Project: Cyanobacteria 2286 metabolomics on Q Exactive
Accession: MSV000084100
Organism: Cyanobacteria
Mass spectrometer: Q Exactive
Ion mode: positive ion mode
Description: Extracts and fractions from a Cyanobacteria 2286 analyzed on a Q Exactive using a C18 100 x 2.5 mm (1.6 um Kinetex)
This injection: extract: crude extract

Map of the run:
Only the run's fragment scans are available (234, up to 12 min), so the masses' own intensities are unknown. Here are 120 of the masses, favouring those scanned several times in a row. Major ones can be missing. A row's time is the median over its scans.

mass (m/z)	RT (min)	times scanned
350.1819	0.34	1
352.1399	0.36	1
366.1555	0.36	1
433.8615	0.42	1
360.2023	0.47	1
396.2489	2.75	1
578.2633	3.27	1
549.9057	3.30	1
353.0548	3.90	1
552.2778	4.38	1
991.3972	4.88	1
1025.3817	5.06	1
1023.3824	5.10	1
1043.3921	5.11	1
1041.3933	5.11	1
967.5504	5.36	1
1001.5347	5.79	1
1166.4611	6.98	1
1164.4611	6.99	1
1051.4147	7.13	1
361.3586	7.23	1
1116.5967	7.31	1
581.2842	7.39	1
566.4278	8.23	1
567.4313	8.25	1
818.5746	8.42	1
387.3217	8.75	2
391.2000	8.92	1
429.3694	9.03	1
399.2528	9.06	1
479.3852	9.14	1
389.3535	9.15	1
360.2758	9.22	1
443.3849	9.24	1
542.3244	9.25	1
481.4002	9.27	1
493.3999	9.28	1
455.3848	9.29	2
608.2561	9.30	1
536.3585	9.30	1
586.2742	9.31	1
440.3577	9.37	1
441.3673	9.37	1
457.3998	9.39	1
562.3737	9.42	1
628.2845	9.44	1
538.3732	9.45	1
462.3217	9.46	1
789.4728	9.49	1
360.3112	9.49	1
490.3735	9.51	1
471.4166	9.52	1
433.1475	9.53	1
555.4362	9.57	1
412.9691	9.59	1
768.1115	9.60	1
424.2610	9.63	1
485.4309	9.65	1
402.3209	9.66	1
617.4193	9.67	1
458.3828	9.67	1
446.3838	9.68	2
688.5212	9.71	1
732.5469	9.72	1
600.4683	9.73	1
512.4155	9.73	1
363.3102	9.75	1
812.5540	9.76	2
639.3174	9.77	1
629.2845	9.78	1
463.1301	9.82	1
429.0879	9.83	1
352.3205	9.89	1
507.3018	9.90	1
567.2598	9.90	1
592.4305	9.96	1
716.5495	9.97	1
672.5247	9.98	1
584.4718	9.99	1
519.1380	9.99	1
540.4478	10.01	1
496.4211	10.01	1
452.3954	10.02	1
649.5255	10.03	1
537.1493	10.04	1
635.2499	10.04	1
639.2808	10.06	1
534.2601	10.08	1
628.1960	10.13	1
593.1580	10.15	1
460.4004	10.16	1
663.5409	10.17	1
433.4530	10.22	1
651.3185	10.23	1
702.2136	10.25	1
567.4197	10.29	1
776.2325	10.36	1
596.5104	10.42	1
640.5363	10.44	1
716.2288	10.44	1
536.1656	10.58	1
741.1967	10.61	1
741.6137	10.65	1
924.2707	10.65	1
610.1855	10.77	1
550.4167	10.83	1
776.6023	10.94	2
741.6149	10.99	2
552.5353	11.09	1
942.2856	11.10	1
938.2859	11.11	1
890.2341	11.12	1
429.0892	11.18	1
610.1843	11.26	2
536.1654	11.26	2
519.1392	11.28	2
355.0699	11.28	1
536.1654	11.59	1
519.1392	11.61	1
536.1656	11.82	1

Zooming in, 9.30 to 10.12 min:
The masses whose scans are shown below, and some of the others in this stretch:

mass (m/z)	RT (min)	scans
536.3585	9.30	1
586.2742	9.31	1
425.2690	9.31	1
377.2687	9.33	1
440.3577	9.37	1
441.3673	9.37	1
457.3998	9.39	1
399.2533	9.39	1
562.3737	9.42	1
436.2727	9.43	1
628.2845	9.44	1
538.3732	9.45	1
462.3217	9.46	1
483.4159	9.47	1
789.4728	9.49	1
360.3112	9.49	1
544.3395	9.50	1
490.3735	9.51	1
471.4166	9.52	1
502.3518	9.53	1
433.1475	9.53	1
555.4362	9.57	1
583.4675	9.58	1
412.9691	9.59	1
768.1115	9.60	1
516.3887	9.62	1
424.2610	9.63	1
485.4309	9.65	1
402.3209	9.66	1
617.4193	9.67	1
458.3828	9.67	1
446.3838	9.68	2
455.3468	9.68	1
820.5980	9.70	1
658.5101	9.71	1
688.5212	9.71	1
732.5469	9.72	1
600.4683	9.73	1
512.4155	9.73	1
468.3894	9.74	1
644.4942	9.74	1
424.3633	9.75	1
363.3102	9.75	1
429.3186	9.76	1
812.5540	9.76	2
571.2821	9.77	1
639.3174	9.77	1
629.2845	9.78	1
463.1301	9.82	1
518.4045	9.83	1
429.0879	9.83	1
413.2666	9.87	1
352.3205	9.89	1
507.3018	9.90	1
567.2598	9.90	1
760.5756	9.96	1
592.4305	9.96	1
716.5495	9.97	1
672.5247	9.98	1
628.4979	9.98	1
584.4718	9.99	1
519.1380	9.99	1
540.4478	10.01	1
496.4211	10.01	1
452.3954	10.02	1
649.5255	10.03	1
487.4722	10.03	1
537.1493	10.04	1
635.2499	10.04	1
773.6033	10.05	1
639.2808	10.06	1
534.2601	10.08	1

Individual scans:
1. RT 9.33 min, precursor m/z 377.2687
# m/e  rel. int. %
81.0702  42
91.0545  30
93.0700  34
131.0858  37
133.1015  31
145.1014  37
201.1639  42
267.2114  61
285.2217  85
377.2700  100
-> Likely the lipid MG 20:5 (C23H36O4, [M+H]+).
Annotated peaks: 81.0702 = C6H9+; 91.0545 = C7H7+; 93.0700 = C7H9+; 131.0858 = C10H11+; 133.1015 = C10H13+; 145.1014 = C11H13+; 201.1639 = C15H21+ (loss of C8H16O4); 267.2114 = C20H27+; 285.2217 = C20H29O+ (loss of C3H8O3); 377.2700 = C23H37O4+ (precursor)

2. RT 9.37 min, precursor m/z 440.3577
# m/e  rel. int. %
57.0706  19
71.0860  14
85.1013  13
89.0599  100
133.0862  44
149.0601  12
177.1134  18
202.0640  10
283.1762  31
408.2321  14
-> Tentatively CCCCCCCCCCOCCOCCOCCOCCOCCOCCO or a related isomer (C22H46O7, [M+NH4]+).
Annotated peaks: 57.0706 = C4H9+; 71.0860 = C5H11+; 85.1013 = C6H13+; 89.0599 = C4H9O2+; 133.0862 = C6H13O3+; 149.0601 = C9H9O2+; 177.1134 = C8H17O4+; 283.1762 = C12H27O7+ (loss of C10H23N)

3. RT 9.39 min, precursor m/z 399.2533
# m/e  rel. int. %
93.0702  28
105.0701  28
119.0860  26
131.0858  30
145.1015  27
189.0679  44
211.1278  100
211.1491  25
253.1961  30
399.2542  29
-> Comes out with scan 1, and together they fit one molecule, C23H36O4, as [M+H]+ there and [M+Na]+ here. Going by this scan only: Ion formula probably C25H35O4+.
Annotated peaks: 93.0702 = C7H9+; 105.0701 = C8H9+; 119.0860 = C9H11+; 131.0858 = C10H11+; 145.1015 = C11H13+; 211.1491 = C16H19+ (loss of C9H16O4); 253.1961 = C19H25+ (loss of C6H10O4); 399.2542 = C25H35O4+ (precursor)

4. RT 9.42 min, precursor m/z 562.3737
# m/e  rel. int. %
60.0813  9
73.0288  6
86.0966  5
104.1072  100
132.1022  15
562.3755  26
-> Tentatively LDGCC 22:6, CCC=CCC=CCC=CCC=CCC=CCC=CCCC(=O)OCC(O)COC(OCC[N+](C)(C)C)C(=O)[O-] or a related isomer (C32H51NO7, [M+H]+).
Annotated peaks: 60.0813 = C3H10N+; 73.0288 = C3H5O2+; 86.0966 = C5H12N+; 104.1072 = C5H14NO+; 132.1022 = C6H14NO2+; 562.3755 = C32H52NO7+ (precursor)

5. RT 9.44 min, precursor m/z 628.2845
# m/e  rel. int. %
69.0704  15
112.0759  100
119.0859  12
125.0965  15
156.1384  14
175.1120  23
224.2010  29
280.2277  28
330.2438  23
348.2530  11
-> Fragments with one fitting formula: 119.0859 C9H11+, 69.0704 C5H9+. Ranked ion formulas (unconfirmed): C26H46NO16+ 0.12. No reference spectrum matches.

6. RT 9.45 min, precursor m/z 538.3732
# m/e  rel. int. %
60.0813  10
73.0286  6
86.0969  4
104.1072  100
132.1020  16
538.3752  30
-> Ranked ion formulas (unconfirmed): C30H52NO7+ 0.60. The first would be C30H51NO7 as [M+H]+. Under C30H52NO7+: assigned ions: 132.1020 C6H14NO2+, 104.1072 C5H14NO+, 73.0286 C3H5O2+, 60.0813 C3H10N+. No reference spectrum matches.

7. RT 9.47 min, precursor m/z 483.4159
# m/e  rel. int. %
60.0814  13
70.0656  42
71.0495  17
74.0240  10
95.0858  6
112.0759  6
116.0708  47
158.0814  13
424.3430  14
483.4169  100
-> Mass differences fit C3H9N to 424.3430. Ranked ion formulas (unconfirmed): C28H55N2O4+ 0.77. The first would be C28H54N2O4 as [M+H]+. Under C28H55N2O4+: assigned ions: 424.3430 C25H46NO4+, 158.0814 C7H12NO3+, 116.0708 C5H10NO2+, 112.0759 C6H10NO+, 95.0858 C7H11+, 74.0240 C2H4NO2+, 71.0495 C4H7O+, 70.0656 C4H8N+, 60.0814 C3H10N+. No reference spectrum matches.

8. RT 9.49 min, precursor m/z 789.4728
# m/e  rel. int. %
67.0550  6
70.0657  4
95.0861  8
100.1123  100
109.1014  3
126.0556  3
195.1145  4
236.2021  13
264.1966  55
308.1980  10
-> Fragments with one fitting formula: 100.1123 C6H14N+, 95.0861 C7H11+, 67.0550 C5H7+. No confident formula. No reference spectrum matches.

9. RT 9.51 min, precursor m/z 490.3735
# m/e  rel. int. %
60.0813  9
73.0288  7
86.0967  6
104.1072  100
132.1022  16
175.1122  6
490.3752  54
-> [M+H]+ of C26H51NO7; probably LDGCC 16:0, CCCCCCCCCCCCCCCC(=O)OCC(O)COC(OCC[N+](C)(C)C)C(=O)[O-] or a near isomer.
Annotated peaks: 60.0813 = C3H10N+; 73.0288 = C3H5O2+; 86.0967 = C5H12N+; 104.1072 = C5H14NO+; 132.1022 = C6H14NO2+; 175.1122 = C12H15O+; 490.3752 = C26H52NO7+ (precursor)

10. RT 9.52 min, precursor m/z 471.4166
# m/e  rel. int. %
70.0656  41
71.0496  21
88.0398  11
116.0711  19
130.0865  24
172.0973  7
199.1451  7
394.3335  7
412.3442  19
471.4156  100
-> Mass differences fit C3H9N to 412.3442. Ranked ion formulas (unconfirmed): C27H55N2O4+ 0.64. The first would be C27H54N2O4 as [M+H]+. Under C27H55N2O4+: peaks explained: 412.3442 C24H46NO4+, 394.3335 C24H44NO3+, 199.1451 C10H19N2O2+, 172.0973 C8H14NO3+, 130.0865 C6H12NO2+, 116.0711 C5H10NO2+, 88.0398 C3H6NO2+, 71.0496 C4H7O+, 70.0656 C4H8N+. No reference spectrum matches.

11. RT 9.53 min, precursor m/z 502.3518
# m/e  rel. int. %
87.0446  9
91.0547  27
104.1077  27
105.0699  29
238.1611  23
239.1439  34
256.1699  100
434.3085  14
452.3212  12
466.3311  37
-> Mass differences fit 2 H2O to 466.3311. Fragments with one fitting formula: 105.0699 C8H9+, 104.1077 C5H14NO+, 91.0547 C7H7+, 87.0446 C4H7O2+. Ranked ion formulas (unconfirmed): C30H48NO5+ 0.42. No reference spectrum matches.

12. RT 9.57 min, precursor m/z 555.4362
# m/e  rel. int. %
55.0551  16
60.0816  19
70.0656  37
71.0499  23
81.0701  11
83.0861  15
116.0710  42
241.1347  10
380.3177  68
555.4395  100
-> Fragments with one fitting formula: 116.0710 C5H10NO2+, 83.0861 C6H11+, 81.0701 C6H9+, 71.0499 C4H7O+, 70.0656 C4H8N+, 60.0816 C3H10N+, 55.0551 C4H7+. Ranked ion formulas (unconfirmed): C31H59N2O6+ 0.31. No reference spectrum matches.

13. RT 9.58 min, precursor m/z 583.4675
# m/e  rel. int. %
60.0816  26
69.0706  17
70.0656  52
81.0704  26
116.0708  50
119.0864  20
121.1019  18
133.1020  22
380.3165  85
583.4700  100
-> Fragments with one fitting formula: 133.1020 C10H13+, 121.1019 C9H13+, 119.0864 C9H11+, 116.0708 C5H10NO2+, 81.0704 C6H9+, 70.0656 C4H8N+, 69.0706 C5H9+, 60.0816 C3H10N+. Ranked ion formulas (unconfirmed): C33H63N2O6+ 0.15. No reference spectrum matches.

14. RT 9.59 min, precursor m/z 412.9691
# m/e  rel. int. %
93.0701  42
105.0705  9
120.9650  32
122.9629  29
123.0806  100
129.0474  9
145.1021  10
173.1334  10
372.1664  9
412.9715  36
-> Fragments with one fitting formula: 173.1334 C13H17+, 145.1021 C11H13+, 105.0705 C8H9+, 93.0701 C7H9+. No confident formula. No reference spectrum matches.

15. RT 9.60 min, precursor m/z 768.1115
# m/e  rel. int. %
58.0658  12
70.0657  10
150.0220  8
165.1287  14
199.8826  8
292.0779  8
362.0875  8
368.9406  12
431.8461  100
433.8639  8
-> Fragments with one fitting formula: 165.1287 C11H17O+, 70.0657 C4H8N+, 58.0658 C3H8N+. No confident formula. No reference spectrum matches.

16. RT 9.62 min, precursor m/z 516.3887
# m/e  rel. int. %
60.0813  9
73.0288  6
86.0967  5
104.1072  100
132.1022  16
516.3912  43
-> Tentatively LDGCC 18:1, CCCCCCCCC=CCCCCCCCC(=O)OCC(O)COC(OCC[N+](C)(C)C)C(=O)[O-] or a related isomer (C28H53NO7, [M+H]+).
Annotated peaks: 60.0813 = C3H10N+; 73.0288 = C3H5O2+; 86.0967 = C5H12N+; 104.1072 = C5H14NO+; 132.1022 = C6H14NO2+; 516.3912 = C28H54NO7+ (precursor)

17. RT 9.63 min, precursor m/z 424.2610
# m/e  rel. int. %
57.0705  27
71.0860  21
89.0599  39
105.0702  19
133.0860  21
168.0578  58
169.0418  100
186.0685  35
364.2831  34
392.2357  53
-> Tentatively Malyngamide K, CCCCCCCC(CC=CCCC(=O)NCC(=CCl)C1=CCCCC1=O)OC or a related isomer (C24H38ClNO3, [M+H]+). Class: Organooxygen compounds.
Annotated peaks: 57.0705 = C4H9+; 71.0860 = C5H11+; 105.0702 = C8H9+; 168.0578 = C9H11ClN+; 169.0418 = C9H10ClO+; 186.0685 = C9H13ClNO+; 392.2357 = C23H35ClNO2+ (loss of CH4O)

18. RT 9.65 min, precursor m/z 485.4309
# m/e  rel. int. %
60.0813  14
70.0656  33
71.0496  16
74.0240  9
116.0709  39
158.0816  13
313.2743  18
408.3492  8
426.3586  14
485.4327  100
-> Mass differences fit C3H9N to 426.3586. Ranked ion formulas (unconfirmed): C28H57N2O4+ 0.69. Under C28H57N2O4+: assigned product ions: 426.3586 C25H48NO4+, 408.3492 C25H46NO3+, 313.2743 C19H37O3+, 158.0816 C7H12NO3+, 116.0709 C5H10NO2+, 74.0240 C2H4NO2+, 71.0496 C4H7O+, 70.0656 C4H8N+, 60.0813 C3H10N+. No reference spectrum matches.

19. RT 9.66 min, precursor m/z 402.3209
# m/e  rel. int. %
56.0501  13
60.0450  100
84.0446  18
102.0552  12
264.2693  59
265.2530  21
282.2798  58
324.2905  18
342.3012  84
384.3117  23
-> Tentatively CCCCCCCCCCCCCCC(OC(C)=O)C(O)C(CO)NC(C)=O or a related isomer (C22H43NO5, [M+H]+).
Annotated peaks: 56.0501 = C3H6N+; 60.0450 = C2H6NO+; 84.0446 = C4H6NO+; 102.0552 = C4H8NO2+; 264.2693 = C18H34N+ (loss of C4H10O5); 265.2530 = C18H33O+ (loss of C4H11NO4); 282.2798 = C18H36NO+ (loss of C4H8O4); 324.2905 = C20H38NO2+ (loss of C2H6O3); 342.3012 = C20H40NO3+ (loss of C2H4O2); 384.3117 = C22H42NO4+ (loss of H2O)
Possible structures for C22H43NO5 [M+H]+ (probability): CCCCCCCCCCCCCCC(OC(C)=O)C(O)C(CO)NC(C)=O (0.17); CCCCCCCCCCCCCCC(O)C(OC(C)=O)C(CO)NC(C)=O (0.10); [(2R,3S,4R)-2-acetamido-3,4-dihydroxyoctadecyl] acetate, CCCCCCCCCCCCCCC(O)C(O)C(COC(C)=O)NC(C)=O (0.08); other (0.65)

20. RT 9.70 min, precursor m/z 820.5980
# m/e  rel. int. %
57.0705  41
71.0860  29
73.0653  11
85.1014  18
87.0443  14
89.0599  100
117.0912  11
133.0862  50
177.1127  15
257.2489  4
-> C40H86NO15+; most likely C40H82O15 as [M+NH4]+. No structure assigned.
Annotated peaks: 57.0705 = C4H9+; 71.0860 = C5H11+; 73.0653 = C4H9O+; 85.1014 = C6H13+; 87.0443 = C4H7O2+; 89.0599 = C4H9O2+; 117.0912 = C6H13O2+; 133.0862 = C6H13O3+; 177.1127 = C8H17O4+; 257.2489 = C16H33O2+
Possible structures for C40H82O15 [M+NH4]+ (probability): CCCCCCCCCCCCOCCOCCOCCOCCOCCOCCOCCOCCOCCOCCOCCOCCOCCOCCO (0.42); other (0.58)

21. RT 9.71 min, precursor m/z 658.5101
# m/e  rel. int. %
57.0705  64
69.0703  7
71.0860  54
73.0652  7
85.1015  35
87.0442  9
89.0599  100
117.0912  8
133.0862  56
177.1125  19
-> Tentatively C13-Alcohol-10-ethoxylate, CCCCCCCCCCCCCOCCOCCOCCOCCOCCOCCOCCOCCOCCOCCO or a related isomer (C33H68O11, [M+NH4]+).
Annotated peaks: 57.0705 = C4H9+; 69.0703 = C5H9+; 71.0860 = C5H11+; 73.0652 = C4H9O+; 85.1015 = C6H13+; 87.0442 = C4H7O2+; 89.0599 = C4H9O2+; 117.0912 = C6H13O2+; 133.0862 = C6H13O3+; 177.1125 = C8H17O4+
Possible structures for C33H68O11 [M+NH4]+ (probability): C13-Alcohol-10-ethoxylate, CCCCCCCCCCCCCOCCOCCOCCOCCOCCOCCOCCOCCOCCOCCO (0.38); CC(C)CCCCCCCCCCOCCOCCOCCOCCOCCOCCOCCOCCOCCOCCO (0.04); other (0.58)

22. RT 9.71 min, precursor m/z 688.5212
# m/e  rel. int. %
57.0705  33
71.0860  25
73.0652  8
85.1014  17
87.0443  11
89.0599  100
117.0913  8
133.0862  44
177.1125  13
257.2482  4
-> Tentatively CCCCCCCCCCCCOCCOCCOCCOCCOCCOCCOCCOCCOCCOCCOCCO or a related isomer (C34H70O12, [M+NH4]+). Class: Organooxygen compounds.
Annotated peaks: 57.0705 = C4H9+; 71.0860 = C5H11+; 73.0652 = C4H9O+; 85.1014 = C6H13+; 87.0443 = C4H7O2+; 89.0599 = C4H9O2+; 117.0913 = C6H13O2+; 133.0862 = C6H13O3+; 177.1125 = C8H17O4+; 257.2482 = C16H33O2+

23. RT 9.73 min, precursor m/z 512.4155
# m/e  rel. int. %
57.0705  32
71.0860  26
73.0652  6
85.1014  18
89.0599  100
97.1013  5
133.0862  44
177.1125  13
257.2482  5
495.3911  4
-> Tentatively Dodecylheptaglycol, CCCCCCCCCCCCOCCOCCOCCOCCOCCOCCOCCO or a related isomer (C26H54O8, [M+NH4]+).
Annotated peaks: 57.0705 = C4H9+; 71.0860 = C5H11+; 73.0652 = C4H9O+; 85.1014 = C6H13+; 89.0599 = C4H9O2+; 97.1013 = C7H13+; 133.0862 = C6H13O3+; 177.1125 = C8H17O4+; 257.2482 = C16H33O2+; 495.3911 = C26H55O8+ (loss of NH3)

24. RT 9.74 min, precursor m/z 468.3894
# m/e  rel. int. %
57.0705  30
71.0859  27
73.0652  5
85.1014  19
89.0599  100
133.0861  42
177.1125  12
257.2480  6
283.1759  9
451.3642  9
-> Tentatively Hexaethylene glycol monododecyl ether, CCCCCCCCCCCCOCCOCCOCCOCCOCCOCCO or a related isomer (C24H50O7, [M+NH4]+). Class: Organooxygen compounds.
Annotated peaks: 57.0705 = C4H9+; 71.0859 = C5H11+; 73.0652 = C4H9O+; 85.1014 = C6H13+; 257.2480 = C16H33O2+; 283.1759 = C12H27O7+ (loss of C12H27N); 451.3642 = C24H51O7+ (loss of NH3)

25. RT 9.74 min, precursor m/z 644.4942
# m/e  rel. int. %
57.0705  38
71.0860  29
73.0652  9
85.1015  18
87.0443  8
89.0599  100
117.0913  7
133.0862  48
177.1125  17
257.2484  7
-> Tentatively CCCCCCCCCCCCOCCOCCOCCOCCOCCOCCOCCOCCOCCOCCO or a related isomer (C32H66O11, [M+NH4]+).
Annotated peaks: 57.0705 = C4H9+; 71.0860 = C5H11+; 73.0652 = C4H9O+; 85.1015 = C6H13+; 87.0443 = C4H7O2+; 89.0599 = C4H9O2+; 117.0913 = C6H13O2+; 133.0862 = C6H13O3+; 177.1125 = C8H17O4+; 257.2484 = C16H33O2+

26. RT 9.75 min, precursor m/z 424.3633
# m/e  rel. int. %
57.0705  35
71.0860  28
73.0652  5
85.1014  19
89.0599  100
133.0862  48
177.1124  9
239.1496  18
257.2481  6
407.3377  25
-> Tentatively Laureth-5, CCCCCCCCCCCCOCCOCCOCCOCCOCCO or a related isomer (C22H46O6, [M+NH4]+). Class: Organooxygen compounds.
Annotated peaks: 57.0705 = C4H9+; 71.0860 = C5H11+; 73.0652 = C4H9O+; 85.1014 = C6H13+; 239.1496 = C10H23O6+ (loss of C12H27N); 407.3377 = C22H47O6+ (loss of NH3)

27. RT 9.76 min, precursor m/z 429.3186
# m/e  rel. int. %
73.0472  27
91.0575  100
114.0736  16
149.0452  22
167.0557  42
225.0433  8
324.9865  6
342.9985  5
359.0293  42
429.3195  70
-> Elutes with scan 26, and the two masses fit one molecule, C22H46O6, as [M+NH4]+ there and [M+Na]+ here. The ion is then C22H46NaO6+.

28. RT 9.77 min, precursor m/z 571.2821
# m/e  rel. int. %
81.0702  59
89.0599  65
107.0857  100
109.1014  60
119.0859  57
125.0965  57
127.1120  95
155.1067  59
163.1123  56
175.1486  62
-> Fragments with one fitting formula: 119.0859 C9H11+, 109.1014 C8H13+, 107.0857 C8H11+, 89.0599 C4H9O2+, 81.0702 C6H9+. Ranked ion formulas (unconfirmed): C32H44O7P+ 0.23; C22H43N4O13+ 0.08. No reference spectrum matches.

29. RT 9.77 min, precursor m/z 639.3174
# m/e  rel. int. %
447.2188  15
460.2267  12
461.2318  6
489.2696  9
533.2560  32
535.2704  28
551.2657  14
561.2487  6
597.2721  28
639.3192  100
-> C37H43N4O6+; most likely C37H42N4O6 as [M+H]+. No structure assigned.
Annotated peaks: 489.2696 = C25H37N4O6+ (loss of C12H6); 533.2560 = C33H33N4O3+ (loss of C4H10O3); 535.2704 = C33H35N4O3+ (loss of C4H8O3); 551.2657 = C33H35N4O4+ (loss of C4H8O2); 561.2487 = C34H33N4O4+; 597.2721 = C34H37N4O6+ (loss of C3H6); 639.3192 = C37H43N4O6+ (precursor)

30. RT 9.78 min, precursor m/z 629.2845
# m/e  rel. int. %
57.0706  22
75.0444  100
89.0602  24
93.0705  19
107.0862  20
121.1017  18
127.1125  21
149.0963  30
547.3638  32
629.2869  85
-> Fragments with one fitting formula: 127.1125 C8H15O+, 121.1017 C9H13+, 107.0862 C8H11+, 93.0705 C7H9+, 89.0602 C4H9O2+, 75.0444 C3H7O2+, 57.0706 C4H9+. No confident formula. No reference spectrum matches.

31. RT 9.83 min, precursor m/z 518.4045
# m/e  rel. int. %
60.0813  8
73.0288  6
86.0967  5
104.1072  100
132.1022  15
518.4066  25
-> Tentatively LDGCC 18:0, CCCCCCCCCCCCCCCCCC(=O)OCC(O)COC(OCC[N+](C)(C)C)C(=O)[O-] or a related isomer (C28H55NO7, [M+H]+).
Annotated peaks: 60.0813 = C3H10N+; 73.0288 = C3H5O2+; 86.0967 = C5H12N+; 104.1072 = C5H14NO+; 132.1022 = C6H14NO2+; 518.4066 = C28H56NO7+ (precursor)

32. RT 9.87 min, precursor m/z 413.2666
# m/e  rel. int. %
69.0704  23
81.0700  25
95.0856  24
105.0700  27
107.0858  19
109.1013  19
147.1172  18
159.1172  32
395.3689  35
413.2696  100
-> Fragments with one fitting formula: 159.1172 C12H15+, 147.1172 C11H15+, 109.1013 C8H13+, 107.0858 C8H11+, 105.0700 C8H9+, 95.0856 C7H11+, 81.0700 C6H9+, 69.0704 C5H9+. No confident formula. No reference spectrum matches.

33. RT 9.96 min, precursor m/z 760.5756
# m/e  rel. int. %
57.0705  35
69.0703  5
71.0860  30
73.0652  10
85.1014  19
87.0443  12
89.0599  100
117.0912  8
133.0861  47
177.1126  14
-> Tentatively CCCCCCCCCCCCCCOCCOCCOCCOCCOCCOCCOCCOCCOCCOCCOCCOCCO or a related isomer (C38H78O13, [M+NH4]+).
Annotated peaks: 57.0705 = C4H9+; 69.0703 = C5H9+; 71.0860 = C5H11+; 73.0652 = C4H9O+; 85.1014 = C6H13+; 87.0443 = C4H7O2+; 89.0599 = C4H9O2+; 117.0912 = C6H13O2+; 133.0861 = C6H13O3+; 177.1126 = C8H17O4+

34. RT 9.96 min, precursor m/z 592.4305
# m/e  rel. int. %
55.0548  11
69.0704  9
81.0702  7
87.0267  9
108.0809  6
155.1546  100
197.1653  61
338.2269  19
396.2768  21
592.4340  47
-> Fragments with one fitting formula: 155.1546 C9H19N2+, 108.0809 C7H10N+, 81.0702 C6H9+, 69.0704 C5H9+, 55.0548 C4H7+. No confident formula. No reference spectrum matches.

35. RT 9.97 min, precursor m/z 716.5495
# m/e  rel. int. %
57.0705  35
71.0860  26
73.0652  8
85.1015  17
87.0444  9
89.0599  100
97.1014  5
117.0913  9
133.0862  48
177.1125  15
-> Tentatively CCCCCCCCCCCCCCOCCOCCOCCOCCOCCOCCOCCOCCOCCOCCOCCO or a related isomer (C36H74O12, [M+NH4]+).
Annotated peaks: 57.0705 = C4H9+; 71.0860 = C5H11+; 73.0652 = C4H9O+; 85.1015 = C6H13+; 87.0444 = C4H7O2+; 89.0599 = C4H9O2+; 97.1014 = C7H13+; 117.0913 = C6H13O2+; 133.0862 = C6H13O3+; 177.1125 = C8H17O4+

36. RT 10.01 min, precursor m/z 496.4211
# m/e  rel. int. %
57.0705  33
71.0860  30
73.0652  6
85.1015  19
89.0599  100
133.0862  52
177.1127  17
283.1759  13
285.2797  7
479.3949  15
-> Tentatively 3,6,9,12,15,18-Hexaoxadotriacontan-1-ol, CCCCCCCCCCCCCCOCCOCCOCCOCCOCCOCCO or a related isomer (C26H54O7, [M+NH4]+). Class: Organooxygen compounds.
Annotated peaks: 57.0705 = C4H9+; 71.0860 = C5H11+; 73.0652 = C4H9O+; 85.1015 = C6H13+; 283.1759 = C12H27O7+; 479.3949 = C26H55O7+ (loss of NH3)

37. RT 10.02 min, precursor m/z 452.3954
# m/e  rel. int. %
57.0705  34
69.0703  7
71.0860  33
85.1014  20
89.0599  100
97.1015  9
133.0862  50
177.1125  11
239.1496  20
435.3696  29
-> Tentatively CCCCCCCCCCCCCCOCCOCCOCCOCCOCCO or a related isomer (C24H50O6, [M+NH4]+). Class: Organooxygen compounds.
Annotated peaks: 57.0705 = C4H9+; 69.0703 = C5H9+; 71.0860 = C5H11+; 85.1014 = C6H13+; 97.1015 = C7H13+; 239.1496 = C10H23O6+; 435.3696 = C24H51O6+ (loss of NH3)

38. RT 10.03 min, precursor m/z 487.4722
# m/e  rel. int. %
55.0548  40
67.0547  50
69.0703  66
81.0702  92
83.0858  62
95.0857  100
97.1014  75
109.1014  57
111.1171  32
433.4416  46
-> Tentatively triacontane-1,3,27,29-tetrol, CC(O)CC(O)CCCCCCCCCCCCCCCCCCCCCCCC(O)CCO or a related isomer (C30H62O4, [M+H]+). Class: Fatty Acyls.
Annotated peaks: 55.0548 = C4H7+; 67.0547 = C5H7+; 69.0703 = C5H9+; 81.0702 = C6H9+; 83.0858 = C6H11+; 95.0857 = C7H11+; 97.1014 = C7H13+; 109.1014 = C8H13+; 111.1171 = C8H15+; 433.4416 = C30H57O+ (loss of 3 H2O)
Possible structures for C30H62O4 [M+H]+ (probability): triacontane-1,3,27,29-tetrol, CC(O)CC(O)CCCCCCCCCCCCCCCCCCCCCCCC(O)CCO (0.26); other (0.74)

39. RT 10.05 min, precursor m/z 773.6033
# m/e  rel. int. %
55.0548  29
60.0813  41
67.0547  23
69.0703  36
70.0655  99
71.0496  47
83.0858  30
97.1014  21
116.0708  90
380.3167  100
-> Fragments with one fitting formula: 116.0708 C5H10NO2+, 97.1014 C7H13+, 83.0858 C6H11+, 71.0496 C4H7O+, 70.0655 C4H8N+, 69.0703 C5H9+, 67.0547 C5H7+, 60.0813 C3H10N+, 55.0548 C4H7+. No confident formula. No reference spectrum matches.

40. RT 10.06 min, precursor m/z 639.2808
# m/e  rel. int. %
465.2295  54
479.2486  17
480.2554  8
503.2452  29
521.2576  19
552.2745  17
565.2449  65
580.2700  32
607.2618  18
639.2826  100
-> Ion formula probably C36H39N4O7+.
Annotated peaks: 480.2554 = C32H34NO3+ (loss of C4H5N3O4); 565.2449 = C33H33N4O5+ (loss of C3H6O2); 639.2826 = C36H39N4O7+ (precursor)

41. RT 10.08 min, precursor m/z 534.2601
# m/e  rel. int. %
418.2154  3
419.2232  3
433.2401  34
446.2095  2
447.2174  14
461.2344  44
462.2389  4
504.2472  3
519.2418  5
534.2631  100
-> Ranked ion formulas (unconfirmed): C30H36N3O6+ 0.08. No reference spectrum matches.

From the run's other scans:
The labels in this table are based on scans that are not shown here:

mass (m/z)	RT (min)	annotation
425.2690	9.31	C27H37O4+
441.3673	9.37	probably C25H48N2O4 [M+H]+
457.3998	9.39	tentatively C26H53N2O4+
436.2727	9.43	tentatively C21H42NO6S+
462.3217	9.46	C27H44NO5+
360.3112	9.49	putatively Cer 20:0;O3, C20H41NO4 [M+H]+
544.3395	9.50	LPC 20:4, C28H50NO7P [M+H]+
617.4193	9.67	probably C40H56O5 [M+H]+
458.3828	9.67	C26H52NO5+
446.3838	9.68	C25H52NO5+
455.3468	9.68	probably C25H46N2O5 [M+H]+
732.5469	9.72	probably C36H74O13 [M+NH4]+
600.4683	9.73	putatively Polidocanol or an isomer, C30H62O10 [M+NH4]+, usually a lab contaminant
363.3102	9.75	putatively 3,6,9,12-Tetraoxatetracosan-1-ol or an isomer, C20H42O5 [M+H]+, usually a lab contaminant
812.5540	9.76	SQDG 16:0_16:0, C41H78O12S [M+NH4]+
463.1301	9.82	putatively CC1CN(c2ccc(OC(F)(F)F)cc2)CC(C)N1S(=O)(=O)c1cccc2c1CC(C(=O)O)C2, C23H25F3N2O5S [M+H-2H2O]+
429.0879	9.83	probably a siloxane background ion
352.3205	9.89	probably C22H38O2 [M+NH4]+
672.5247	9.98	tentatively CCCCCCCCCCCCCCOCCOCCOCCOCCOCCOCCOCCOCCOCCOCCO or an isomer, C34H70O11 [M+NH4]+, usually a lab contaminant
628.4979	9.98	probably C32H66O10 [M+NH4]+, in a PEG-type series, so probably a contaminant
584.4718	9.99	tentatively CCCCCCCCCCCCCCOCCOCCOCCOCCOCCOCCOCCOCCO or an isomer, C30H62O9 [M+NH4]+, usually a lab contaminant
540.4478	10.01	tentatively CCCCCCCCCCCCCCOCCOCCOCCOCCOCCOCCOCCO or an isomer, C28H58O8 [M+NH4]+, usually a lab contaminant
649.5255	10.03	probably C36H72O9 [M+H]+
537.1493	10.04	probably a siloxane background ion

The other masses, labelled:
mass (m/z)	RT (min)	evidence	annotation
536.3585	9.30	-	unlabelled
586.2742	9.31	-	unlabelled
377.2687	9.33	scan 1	likely MG 20:5, C23H36O4 [M+H]+
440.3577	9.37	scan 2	tentatively CCCCCCCCCCOCCOCCOCCOCCOCCOCCO or an isomer, C22H46O7 [M+NH4]+, usually a lab contaminant
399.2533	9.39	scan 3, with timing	tentatively C25H35O4+, though it may just be [M+Na]+ of the molecule that gives 377.2687 (likely MG 20:5)
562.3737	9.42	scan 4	tentatively LDGCC 22:6 or an isomer, C32H51NO7 [M+H]+
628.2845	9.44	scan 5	unlabelled
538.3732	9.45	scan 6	unlabelled
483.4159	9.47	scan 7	unlabelled
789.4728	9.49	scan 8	unlabelled
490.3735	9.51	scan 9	likely LDGCC 16:0 or an isomer, C26H51NO7 [M+H]+
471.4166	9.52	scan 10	unlabelled
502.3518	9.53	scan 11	unlabelled
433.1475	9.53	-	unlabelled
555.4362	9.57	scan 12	unlabelled
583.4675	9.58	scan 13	unlabelled
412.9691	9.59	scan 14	unlabelled
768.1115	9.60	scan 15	unlabelled
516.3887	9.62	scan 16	tentatively LDGCC 18:1 or an isomer, C28H53NO7 [M+H]+
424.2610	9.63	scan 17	tentatively Malyngamide K or an isomer, C24H38ClNO3 [M+H]+
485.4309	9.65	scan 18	unlabelled
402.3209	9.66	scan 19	tentatively CCCCCCCCCCCCCCC(OC(C)=O)C(O)C(CO)NC(C)=O or an isomer, C22H43NO5 [M+H]+
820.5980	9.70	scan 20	probably C40H82O15 [M+NH4]+
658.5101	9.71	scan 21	tentatively C13-Alcohol-10-ethoxylate or an isomer, C33H68O11 [M+NH4]+, usually a lab contaminant
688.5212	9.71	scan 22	tentatively CCCCCCCCCCCCOCCOCCOCCOCCOCCOCCOCCOCCOCCOCCOCCO or an isomer, C34H70O12 [M+NH4]+, usually a lab contaminant
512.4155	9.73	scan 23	tentatively Dodecylheptaglycol or an isomer, C26H54O8 [M+NH4]+, usually a lab contaminant
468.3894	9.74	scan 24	tentatively Hexaethylene glycol monododecyl ether or an isomer, C24H50O7 [M+NH4]+, usually a lab contaminant
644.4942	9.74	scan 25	tentatively CCCCCCCCCCCCOCCOCCOCCOCCOCCOCCOCCOCCOCCOCCO or an isomer, C32H66O11 [M+NH4]+, usually a lab contaminant
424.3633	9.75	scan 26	tentatively Laureth-5 or an isomer, C22H46O6 [M+NH4]+, usually a lab contaminant
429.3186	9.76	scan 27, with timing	probably [M+Na]+ of the molecule that gives 424.3633 (tentatively Laureth-5 or an isomer), usually a lab contaminant
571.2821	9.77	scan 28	unlabelled
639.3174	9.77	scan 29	probably C37H42N4O6 [M+H]+
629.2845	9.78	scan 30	unlabelled
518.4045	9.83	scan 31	tentatively LDGCC 18:0 or an isomer, C28H55NO7 [M+H]+
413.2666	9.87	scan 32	unlabelled
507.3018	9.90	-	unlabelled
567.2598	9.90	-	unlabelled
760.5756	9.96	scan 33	tentatively CCCCCCCCCCCCCCOCCOCCOCCOCCOCCOCCOCCOCCOCCOCCOCCOCCO or an isomer, C38H78O13 [M+NH4]+, usually a lab contaminant
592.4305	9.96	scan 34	unlabelled
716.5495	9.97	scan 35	tentatively CCCCCCCCCCCCCCOCCOCCOCCOCCOCCOCCOCCOCCOCCOCCOCCO or an isomer, C36H74O12 [M+NH4]+, usually a lab contaminant
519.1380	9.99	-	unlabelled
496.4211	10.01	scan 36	tentatively 3,6,9,12,15,18-Hexaoxadotriacontan-1-ol or an isomer, C26H54O7 [M+NH4]+, usually a lab contaminant
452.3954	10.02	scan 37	tentatively CCCCCCCCCCCCCCOCCOCCOCCOCCOCCO or an isomer, C24H50O6 [M+NH4]+, usually a lab contaminant
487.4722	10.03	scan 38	tentatively triacontane-1,3,27,29-tetrol or an isomer, C30H62O4 [M+H]+
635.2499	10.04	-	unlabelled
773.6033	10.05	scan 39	unlabelled
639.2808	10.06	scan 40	tentatively C36H39N4O7+
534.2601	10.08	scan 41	unlabelled

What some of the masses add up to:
- At 9.75 min, 2 masses probably come from one molecule, tentatively Laureth-5 or an isomer (C22H46O6), usually a lab contaminant: 424.3633 [M+NH4]+ and 429.3186 [M+Na]+.